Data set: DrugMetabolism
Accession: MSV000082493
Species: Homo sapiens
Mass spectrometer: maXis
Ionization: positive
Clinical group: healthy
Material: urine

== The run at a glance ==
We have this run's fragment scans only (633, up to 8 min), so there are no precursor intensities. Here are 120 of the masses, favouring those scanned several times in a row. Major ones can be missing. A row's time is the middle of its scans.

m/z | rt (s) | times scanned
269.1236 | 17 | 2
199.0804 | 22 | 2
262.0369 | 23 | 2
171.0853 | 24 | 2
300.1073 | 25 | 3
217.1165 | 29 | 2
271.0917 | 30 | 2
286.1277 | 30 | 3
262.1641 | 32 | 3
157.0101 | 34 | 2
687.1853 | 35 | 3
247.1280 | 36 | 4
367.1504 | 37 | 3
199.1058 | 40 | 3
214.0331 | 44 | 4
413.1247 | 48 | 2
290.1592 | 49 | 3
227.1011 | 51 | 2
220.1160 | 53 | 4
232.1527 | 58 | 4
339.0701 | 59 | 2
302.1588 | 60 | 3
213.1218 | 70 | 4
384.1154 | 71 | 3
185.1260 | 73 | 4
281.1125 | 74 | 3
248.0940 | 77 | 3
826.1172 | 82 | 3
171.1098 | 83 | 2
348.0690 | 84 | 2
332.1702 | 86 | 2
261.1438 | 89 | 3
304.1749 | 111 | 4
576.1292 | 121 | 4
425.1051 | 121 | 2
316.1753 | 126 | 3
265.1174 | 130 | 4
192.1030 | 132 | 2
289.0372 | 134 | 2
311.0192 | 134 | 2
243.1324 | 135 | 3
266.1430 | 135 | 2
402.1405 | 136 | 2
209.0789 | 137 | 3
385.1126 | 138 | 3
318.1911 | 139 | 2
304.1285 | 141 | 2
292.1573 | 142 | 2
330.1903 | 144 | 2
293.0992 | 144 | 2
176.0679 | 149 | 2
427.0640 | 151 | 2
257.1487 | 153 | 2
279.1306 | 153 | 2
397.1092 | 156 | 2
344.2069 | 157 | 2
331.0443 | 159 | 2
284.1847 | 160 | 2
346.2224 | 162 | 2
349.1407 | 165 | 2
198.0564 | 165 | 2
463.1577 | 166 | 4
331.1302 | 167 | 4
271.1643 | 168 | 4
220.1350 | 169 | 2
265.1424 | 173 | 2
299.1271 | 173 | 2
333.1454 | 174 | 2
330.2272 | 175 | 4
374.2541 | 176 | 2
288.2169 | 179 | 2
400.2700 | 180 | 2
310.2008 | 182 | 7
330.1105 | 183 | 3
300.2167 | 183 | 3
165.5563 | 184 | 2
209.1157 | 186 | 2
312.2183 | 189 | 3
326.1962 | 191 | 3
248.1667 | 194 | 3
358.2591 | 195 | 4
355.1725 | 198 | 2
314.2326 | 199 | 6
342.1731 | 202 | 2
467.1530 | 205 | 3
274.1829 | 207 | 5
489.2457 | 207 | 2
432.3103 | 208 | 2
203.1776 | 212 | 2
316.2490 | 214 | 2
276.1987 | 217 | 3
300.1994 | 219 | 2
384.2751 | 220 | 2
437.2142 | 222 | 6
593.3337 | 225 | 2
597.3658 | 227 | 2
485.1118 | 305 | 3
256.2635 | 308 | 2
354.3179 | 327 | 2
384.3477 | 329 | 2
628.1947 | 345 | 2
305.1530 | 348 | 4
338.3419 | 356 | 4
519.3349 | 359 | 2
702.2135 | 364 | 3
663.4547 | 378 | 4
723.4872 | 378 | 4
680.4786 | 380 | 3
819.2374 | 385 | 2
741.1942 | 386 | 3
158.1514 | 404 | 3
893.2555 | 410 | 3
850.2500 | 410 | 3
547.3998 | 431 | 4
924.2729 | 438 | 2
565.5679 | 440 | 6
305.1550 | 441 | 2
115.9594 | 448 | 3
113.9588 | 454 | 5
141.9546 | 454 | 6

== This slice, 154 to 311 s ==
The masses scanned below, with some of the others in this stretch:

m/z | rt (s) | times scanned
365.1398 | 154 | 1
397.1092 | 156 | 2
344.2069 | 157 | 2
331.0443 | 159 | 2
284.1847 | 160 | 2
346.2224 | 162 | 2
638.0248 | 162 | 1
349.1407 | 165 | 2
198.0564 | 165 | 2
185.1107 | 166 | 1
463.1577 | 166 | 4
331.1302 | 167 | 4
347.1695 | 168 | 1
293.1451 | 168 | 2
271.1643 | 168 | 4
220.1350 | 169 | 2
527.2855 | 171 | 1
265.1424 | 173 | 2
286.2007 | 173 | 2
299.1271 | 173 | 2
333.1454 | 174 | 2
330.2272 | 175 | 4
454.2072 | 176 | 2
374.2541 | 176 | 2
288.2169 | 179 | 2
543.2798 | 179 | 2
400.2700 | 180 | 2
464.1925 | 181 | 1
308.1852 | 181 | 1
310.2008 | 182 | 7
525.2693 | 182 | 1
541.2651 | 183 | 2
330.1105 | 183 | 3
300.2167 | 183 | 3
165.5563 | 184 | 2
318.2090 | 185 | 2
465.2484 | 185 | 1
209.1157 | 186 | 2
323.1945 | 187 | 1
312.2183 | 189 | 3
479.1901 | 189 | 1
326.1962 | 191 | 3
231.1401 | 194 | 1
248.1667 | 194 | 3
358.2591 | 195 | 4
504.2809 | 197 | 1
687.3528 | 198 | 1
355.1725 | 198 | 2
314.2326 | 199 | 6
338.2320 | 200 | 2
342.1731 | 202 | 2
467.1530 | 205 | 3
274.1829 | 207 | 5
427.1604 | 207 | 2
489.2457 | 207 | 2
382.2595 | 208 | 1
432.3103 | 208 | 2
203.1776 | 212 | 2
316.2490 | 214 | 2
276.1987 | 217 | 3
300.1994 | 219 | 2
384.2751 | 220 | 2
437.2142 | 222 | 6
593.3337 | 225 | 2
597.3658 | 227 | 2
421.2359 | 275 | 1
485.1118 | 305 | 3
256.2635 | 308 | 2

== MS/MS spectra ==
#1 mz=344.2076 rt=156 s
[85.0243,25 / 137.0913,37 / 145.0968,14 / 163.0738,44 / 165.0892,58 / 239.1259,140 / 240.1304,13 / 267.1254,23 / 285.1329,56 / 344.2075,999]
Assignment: Ion formula C17H30NO6+; adduct and structure open. This scan alone may not settle the call.
Peak formulas, by exact mass:
- 344.2075 C17H30NO6+ precursor
- 285.1329 C14H21O6+
- 239.1259 C13H19O4+
- 165.0892 C10H13O2+
- 163.0738 C10H11O2+

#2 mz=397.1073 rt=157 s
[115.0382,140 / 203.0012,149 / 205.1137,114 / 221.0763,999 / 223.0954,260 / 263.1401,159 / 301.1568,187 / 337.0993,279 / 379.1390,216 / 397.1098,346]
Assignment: Best ion formula, uncertain: C16H22NaO10+. This scan alone may not settle the call.
Peak formulas, by exact mass:
- 397.1098 C16H22NaO10+ precursor
- 221.0763 C10H14NaO4+
- 115.0382 C5H7O3+

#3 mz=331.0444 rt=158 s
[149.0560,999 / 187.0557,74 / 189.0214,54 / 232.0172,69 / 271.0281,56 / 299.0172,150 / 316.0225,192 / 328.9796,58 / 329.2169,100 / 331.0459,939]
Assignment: Precursor loses CH4O to 299.0172. Ranked ion formulas (unconfirmed): C13H13N2NaO5P+, score 0.08. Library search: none.

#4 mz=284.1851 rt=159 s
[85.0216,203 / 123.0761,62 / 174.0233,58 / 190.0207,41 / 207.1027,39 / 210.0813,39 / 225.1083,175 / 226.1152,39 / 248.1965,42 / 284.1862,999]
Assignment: Best ion formula, uncertain: C15H26NO4+. This scan alone may not settle the call.

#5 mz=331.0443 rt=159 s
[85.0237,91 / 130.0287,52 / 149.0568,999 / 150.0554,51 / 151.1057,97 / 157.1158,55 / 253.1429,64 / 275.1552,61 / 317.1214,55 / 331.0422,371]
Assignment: Ranked ion formulas (unconfirmed): C10H12N4O7P+, score 0.11. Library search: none.

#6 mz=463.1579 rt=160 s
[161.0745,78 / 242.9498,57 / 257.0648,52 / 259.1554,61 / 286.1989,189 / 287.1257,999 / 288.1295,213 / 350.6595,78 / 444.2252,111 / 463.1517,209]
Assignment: Best ion formula, uncertain: C21H28NaO10+. This scan alone may not settle the call.
Peak formulas, by exact mass:
- 463.1517 C21H28NaO10+ precursor
- 259.1554 C13H23O5+
- 257.0648 C11H13O7+

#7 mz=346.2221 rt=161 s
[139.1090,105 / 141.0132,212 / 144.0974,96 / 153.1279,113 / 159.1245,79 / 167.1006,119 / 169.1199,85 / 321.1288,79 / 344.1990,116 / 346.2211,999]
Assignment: Ion formula C17H32NO6+; adduct and structure open. This scan alone may not settle the call.

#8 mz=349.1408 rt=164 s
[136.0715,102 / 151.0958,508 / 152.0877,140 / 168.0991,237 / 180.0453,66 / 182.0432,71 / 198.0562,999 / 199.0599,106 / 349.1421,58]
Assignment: Best ion formula, uncertain: C20H22NaO4+. This ion alone may not settle the call. Some main peaks are unassigned, so the spectrum may be mixed.

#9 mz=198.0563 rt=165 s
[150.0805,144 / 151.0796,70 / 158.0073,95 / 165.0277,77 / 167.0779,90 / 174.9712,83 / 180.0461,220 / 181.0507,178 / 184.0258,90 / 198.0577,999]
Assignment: Ion formula C9H12NO2S+; adduct and structure open. This scan alone may not settle the call.

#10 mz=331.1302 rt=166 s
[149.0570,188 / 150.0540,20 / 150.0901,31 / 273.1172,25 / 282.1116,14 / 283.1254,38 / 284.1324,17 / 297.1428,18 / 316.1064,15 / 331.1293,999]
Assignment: [M+H]+ of C17H19N3O2S; a weak lead is Ufiprazole, COc1ccc2nc(SCc3ncc(C)c(OC)c3C)[nH]c2c1 or something close to it. The selected precursor is its M+1 isotope peak.

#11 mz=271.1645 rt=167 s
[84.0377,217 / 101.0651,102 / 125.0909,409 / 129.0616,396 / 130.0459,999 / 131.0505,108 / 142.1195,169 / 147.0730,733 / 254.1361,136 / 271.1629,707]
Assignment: Ion formula C13H23N2O4+; adduct and structure open. This scan alone may not settle the call. Some main peaks are unassigned, so the spectrum may be mixed.

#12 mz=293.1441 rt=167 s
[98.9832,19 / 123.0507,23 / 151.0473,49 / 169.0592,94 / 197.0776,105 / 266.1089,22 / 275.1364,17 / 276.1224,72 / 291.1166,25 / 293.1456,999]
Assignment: Best ion formula, uncertain: C13H22N2NaO4+. This scan alone may not settle the call.
Peak formulas, by exact mass:
- 293.1456 C13H22N2NaO4+ precursor
- 275.1364 C13H20N2NaO3+
- 197.0776 C8H14NaO4+
- 151.0473 C5H8N2NaO2+
- 123.0507 C4H8N2NaO+

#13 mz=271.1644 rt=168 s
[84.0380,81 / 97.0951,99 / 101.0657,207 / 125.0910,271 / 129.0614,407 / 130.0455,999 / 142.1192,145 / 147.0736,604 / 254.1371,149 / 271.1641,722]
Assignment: Ion formula C13H23N2O4+; adduct and structure open. This scan alone may not settle the call. Some main peaks are unassigned, so the spectrum may be mixed.

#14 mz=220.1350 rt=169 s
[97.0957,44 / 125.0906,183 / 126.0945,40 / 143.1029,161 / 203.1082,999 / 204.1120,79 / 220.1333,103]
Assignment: Precursor loses NH3 to 203.1082. Ranked ion formulas (unconfirmed): C10H22NO2S+, score 0.12. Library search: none.

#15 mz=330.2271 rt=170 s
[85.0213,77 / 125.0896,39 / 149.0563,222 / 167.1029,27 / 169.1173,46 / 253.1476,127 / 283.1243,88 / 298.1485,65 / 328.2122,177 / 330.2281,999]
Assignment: Best ion formula, uncertain: C17H32NO5+. This scan alone may not settle the call.

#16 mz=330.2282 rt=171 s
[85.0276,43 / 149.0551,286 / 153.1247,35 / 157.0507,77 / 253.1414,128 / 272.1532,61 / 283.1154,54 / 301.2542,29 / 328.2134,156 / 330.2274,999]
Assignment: Ion formula C17H32NO5+; adduct and structure open. This scan alone may not settle the call.

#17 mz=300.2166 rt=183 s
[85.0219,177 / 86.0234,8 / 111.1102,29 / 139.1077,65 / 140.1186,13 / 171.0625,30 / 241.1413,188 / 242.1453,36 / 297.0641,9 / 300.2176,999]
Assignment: Ion formula C16H30NO4+; adduct and structure open.

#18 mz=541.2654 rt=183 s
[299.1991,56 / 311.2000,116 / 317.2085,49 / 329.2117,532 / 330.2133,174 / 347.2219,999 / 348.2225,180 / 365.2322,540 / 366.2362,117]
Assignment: [M+H]+ of C27H40O11; a weak lead is CC12CCC(OC3OC(C(=O)O)C(O)C(O)C3O)CC1CCC1C2C(=O)CC2(C)C1CCC2(O)C(=O)CO or something close to it. Likely class: Steroids and steroid derivatives.
Candidates for C27H40O11 [M+H]+, with the chance of each:
- CC12CCC(OC3OC(C(=O)O)C(O)C(O)C3O)CC1CCC1C2C(=O)CC2(C)C1CCC2(O)C(=O)CO 0.39
- CC12CCC(O)CC1CCC1C2C(=O)CC2(C)C1CCC2(O)C(=O)COC1OC(C(=O)O)C(O)C(O)C1O 0.25
- not listed 0.36
Peak formulas, by exact mass:
- 365.2322 C21H33O5+
- 347.2219 C21H31O4+
- 329.2117 C21H29O3+
- 317.2085 C20H29O3+
- 311.2000 C21H27O2+
- 299.1991 C20H27O2+

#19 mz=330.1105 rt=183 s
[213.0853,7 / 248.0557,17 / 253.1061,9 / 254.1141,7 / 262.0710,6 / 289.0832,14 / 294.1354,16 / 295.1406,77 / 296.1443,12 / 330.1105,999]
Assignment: Best ion formula, uncertain: C16H17ClN5O+.
Peak formulas, by exact mass:
- 330.1105 C16H17ClN5O+ precursor
- 294.1354 C16H16N5O+
- 289.0832 C14H14ClN4O+
- 262.0710 C13H13ClN3O+
- 253.1061 C14H13N4O+
- 248.0557 C12H11ClN3O+

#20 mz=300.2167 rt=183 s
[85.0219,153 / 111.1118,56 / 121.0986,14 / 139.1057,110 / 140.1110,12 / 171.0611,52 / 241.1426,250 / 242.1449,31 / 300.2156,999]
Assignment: Ion formula C16H30NO4+; adduct and structure open.

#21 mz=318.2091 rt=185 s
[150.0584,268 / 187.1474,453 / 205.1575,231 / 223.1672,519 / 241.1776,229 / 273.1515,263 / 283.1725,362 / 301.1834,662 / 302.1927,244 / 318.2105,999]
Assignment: Best ion formula, uncertain: C16H32NO3S+. The call may need more than this one scan.
Peak formulas, by exact mass:
- 301.1834 C16H29O3S+
- 283.1725 C16H27O2S+
- 273.1515 C14H25O3S+
- 241.1776 C14H25O3+
- 223.1672 C14H23O2+
- 205.1575 C14H21O+
- 187.1474 C14H19+
- 150.0584 C5H12NO2S+

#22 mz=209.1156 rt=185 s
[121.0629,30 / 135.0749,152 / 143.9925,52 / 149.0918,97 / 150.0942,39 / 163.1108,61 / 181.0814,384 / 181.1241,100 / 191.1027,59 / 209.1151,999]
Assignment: Best ion formula, uncertain: C12H17O3+. This scan alone may not settle the call.

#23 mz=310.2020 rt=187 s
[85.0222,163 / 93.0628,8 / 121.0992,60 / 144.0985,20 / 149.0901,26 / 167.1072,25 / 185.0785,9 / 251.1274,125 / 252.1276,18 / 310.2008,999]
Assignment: Ion formula C17H28NO4+; adduct and structure open.

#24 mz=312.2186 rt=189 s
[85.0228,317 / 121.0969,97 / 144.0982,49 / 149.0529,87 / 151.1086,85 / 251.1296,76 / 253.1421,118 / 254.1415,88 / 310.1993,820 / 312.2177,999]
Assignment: Ion formula C17H30NO4+; adduct and structure open.

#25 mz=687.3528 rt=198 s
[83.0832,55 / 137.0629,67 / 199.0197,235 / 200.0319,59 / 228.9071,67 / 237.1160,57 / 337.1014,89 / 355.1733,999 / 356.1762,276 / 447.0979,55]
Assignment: Best ion formula, uncertain: C32H56NaO14+. This scan alone may not settle the call.
Peak formulas, by exact mass:
- 199.0197 C6H8NaO6+

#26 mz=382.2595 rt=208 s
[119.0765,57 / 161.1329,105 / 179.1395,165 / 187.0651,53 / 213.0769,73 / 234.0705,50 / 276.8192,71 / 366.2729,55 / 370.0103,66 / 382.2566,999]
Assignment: No confident formula. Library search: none.

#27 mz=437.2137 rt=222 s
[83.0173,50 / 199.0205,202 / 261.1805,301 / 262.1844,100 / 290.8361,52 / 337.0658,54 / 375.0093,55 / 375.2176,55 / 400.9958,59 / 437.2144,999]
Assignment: Best ion formula, uncertain: C21H34NaO8+.

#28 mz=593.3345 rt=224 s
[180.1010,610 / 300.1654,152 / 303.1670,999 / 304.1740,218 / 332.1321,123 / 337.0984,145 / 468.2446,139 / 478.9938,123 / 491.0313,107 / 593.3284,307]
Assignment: Ion C33H45N4O6+, likely [M+H]+ of C33H44N4O6; structure open. Likely class: Tetrapyrroles and derivatives.
Candidates for C33H44N4O6 [M+H]+, with the chance of each:
- Urobilinogen, CCC1=C(C)C(Cc2[nH]c(Cc3[nH]c(CC4NC(=O)C(C)=C4CC)c(C)c3CCC(=O)O)c(CCC(=O)O)c2C)NC1=O 0.46
- CCC1=C(C)C(Cc2[nH]c(Cc3[nH]c(CC4NC(=O)C(CC)=C4C)c(C)c3CCC(=O)O)c(CCC(=O)O)c2C)NC1=O 0.04
- not listed 0.50
Peak formulas, by exact mass:
- 593.3284 C33H45N4O6+ precursor
- 468.2446 C26H34N3O5+
- 304.1740 C14H26NO6+
- 180.1010 C10H14NO2+

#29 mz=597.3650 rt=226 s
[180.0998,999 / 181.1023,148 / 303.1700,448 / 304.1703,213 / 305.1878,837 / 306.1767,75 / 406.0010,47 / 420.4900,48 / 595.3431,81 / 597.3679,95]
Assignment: [M+H]+ of C33H48N4O6; best candidate, uncertain: Stercobilinogen, CCC1C(=O)NC(Cc2[nH]c(Cc3[nH]c(CC4NC(=O)C(C)C4CC)c(C)c3CCC(=O)O)c(CCC(=O)O)c2C)C1C. Likely class: Tetrapyrroles and derivatives.
Candidates for C33H48N4O6 [M+H]+, with the chance of each:
- Stercobilinogen, CCC1C(=O)NC(Cc2[nH]c(Cc3[nH]c(CC4NC(=O)C(C)C4CC)c(C)c3CCC(=O)O)c(CCC(=O)O)c2C)C1C 0.52
- not listed 0.48
Peak formulas, by exact mass:
- 597.3679 C33H49N4O6+ precursor
- 304.1703 C21H22NO+

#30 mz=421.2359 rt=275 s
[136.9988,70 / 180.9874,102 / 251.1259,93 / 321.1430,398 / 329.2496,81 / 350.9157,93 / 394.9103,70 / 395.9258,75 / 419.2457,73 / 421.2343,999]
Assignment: Best ion formula, uncertain: C18H39NaO7P+. This scan alone may not settle the call.

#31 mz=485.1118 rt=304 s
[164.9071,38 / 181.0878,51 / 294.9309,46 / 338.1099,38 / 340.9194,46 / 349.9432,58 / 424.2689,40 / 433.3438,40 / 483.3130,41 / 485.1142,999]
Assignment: Best ion formula, uncertain: C23H21F3N2NaO3S+. This ion alone may not settle the call.

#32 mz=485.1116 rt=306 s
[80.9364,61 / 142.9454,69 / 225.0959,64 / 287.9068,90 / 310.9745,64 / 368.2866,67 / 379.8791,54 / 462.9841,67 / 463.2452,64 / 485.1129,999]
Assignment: Best ion formula, uncertain: C23H21F3N2NaO3S+. This ion alone may not settle the call.

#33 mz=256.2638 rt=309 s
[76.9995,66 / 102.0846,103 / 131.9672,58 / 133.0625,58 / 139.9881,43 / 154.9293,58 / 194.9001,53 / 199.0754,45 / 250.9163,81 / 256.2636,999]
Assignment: Best ion formula, uncertain: C16H34NO+. This scan alone may not settle the call.

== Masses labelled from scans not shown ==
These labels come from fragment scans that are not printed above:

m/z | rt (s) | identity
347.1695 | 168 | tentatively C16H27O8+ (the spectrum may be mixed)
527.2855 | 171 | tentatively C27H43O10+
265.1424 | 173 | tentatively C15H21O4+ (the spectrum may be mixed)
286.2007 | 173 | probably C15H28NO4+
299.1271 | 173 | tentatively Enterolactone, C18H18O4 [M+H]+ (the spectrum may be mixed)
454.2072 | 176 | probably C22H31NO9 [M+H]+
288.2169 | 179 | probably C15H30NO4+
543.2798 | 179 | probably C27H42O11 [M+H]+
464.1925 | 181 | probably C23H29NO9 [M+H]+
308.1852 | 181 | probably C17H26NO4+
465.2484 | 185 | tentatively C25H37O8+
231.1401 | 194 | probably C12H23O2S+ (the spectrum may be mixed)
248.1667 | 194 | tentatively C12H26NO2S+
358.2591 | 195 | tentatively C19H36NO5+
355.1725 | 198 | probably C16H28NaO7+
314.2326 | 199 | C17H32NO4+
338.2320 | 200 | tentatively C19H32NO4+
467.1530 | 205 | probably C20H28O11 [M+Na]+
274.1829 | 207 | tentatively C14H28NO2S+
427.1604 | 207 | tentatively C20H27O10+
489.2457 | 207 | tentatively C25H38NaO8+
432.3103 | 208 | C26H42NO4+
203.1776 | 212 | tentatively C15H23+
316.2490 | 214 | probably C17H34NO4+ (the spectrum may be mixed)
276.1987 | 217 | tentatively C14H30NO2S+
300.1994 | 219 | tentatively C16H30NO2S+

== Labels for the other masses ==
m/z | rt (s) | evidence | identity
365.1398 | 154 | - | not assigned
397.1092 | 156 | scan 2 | tentatively C16H22NaO10+
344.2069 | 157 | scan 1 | probably C17H30NO6+
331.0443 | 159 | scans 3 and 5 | not assigned
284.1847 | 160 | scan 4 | tentatively C15H26NO4+
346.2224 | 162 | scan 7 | probably C17H32NO6+
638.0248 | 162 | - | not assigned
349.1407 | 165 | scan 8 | tentatively C20H22NaO4+ (the spectrum may be mixed)
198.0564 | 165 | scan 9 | probably C9H12NO2S+
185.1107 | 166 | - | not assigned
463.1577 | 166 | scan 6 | tentatively C21H28NaO10+
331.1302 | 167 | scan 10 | perhaps an isotope peak of C17H20N3O2S+
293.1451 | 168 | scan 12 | tentatively C13H22N2NaO4+
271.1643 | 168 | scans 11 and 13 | probably C13H23N2O4+ (the spectrum may be mixed)
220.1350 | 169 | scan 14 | not assigned
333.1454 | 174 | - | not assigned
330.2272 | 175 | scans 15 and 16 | tentatively C17H32NO5+
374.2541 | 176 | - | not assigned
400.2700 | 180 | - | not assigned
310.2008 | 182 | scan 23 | probably C17H28NO4+
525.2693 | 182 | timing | probably [M+H-H2O]+ of the molecule that gives 543.2798 (C27H42O11)
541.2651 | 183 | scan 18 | tentatively CC12CCC(OC3OC(C(=O)O)C(O)C(O)C3O)CC1CCC1C2C(=O)CC2(C)C1CCC2(O)C(=O)CO or an isomer, C27H40O11 [M+H]+
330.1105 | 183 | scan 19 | tentatively C16H17ClN5O+
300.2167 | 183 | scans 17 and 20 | probably C16H30NO4+
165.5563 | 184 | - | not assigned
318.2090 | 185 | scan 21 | tentatively C16H32NO3S+
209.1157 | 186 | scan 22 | tentatively C12H17O3+
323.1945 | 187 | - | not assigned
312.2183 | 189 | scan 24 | probably C17H30NO4+
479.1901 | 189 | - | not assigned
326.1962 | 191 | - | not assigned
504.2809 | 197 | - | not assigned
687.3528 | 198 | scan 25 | tentatively C32H56NaO14+
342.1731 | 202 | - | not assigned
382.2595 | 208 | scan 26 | not assigned
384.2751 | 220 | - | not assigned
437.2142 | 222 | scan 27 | tentatively C21H34NaO8+
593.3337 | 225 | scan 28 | probably C33H44N4O6 [M+H]+
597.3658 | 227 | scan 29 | tentatively Stercobilinogen, C33H48N4O6 [M+H]+
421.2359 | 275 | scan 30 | tentatively C18H39NaO7P+
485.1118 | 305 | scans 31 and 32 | tentatively C23H21F3N2NaO3S+
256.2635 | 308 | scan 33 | tentatively C16H34NO+

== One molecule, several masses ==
- At 179 s, 2 masses probably come from one molecule, C27H42O11: 543.2798 [M+H]+ and 525.2693 [M+H-H2O]+.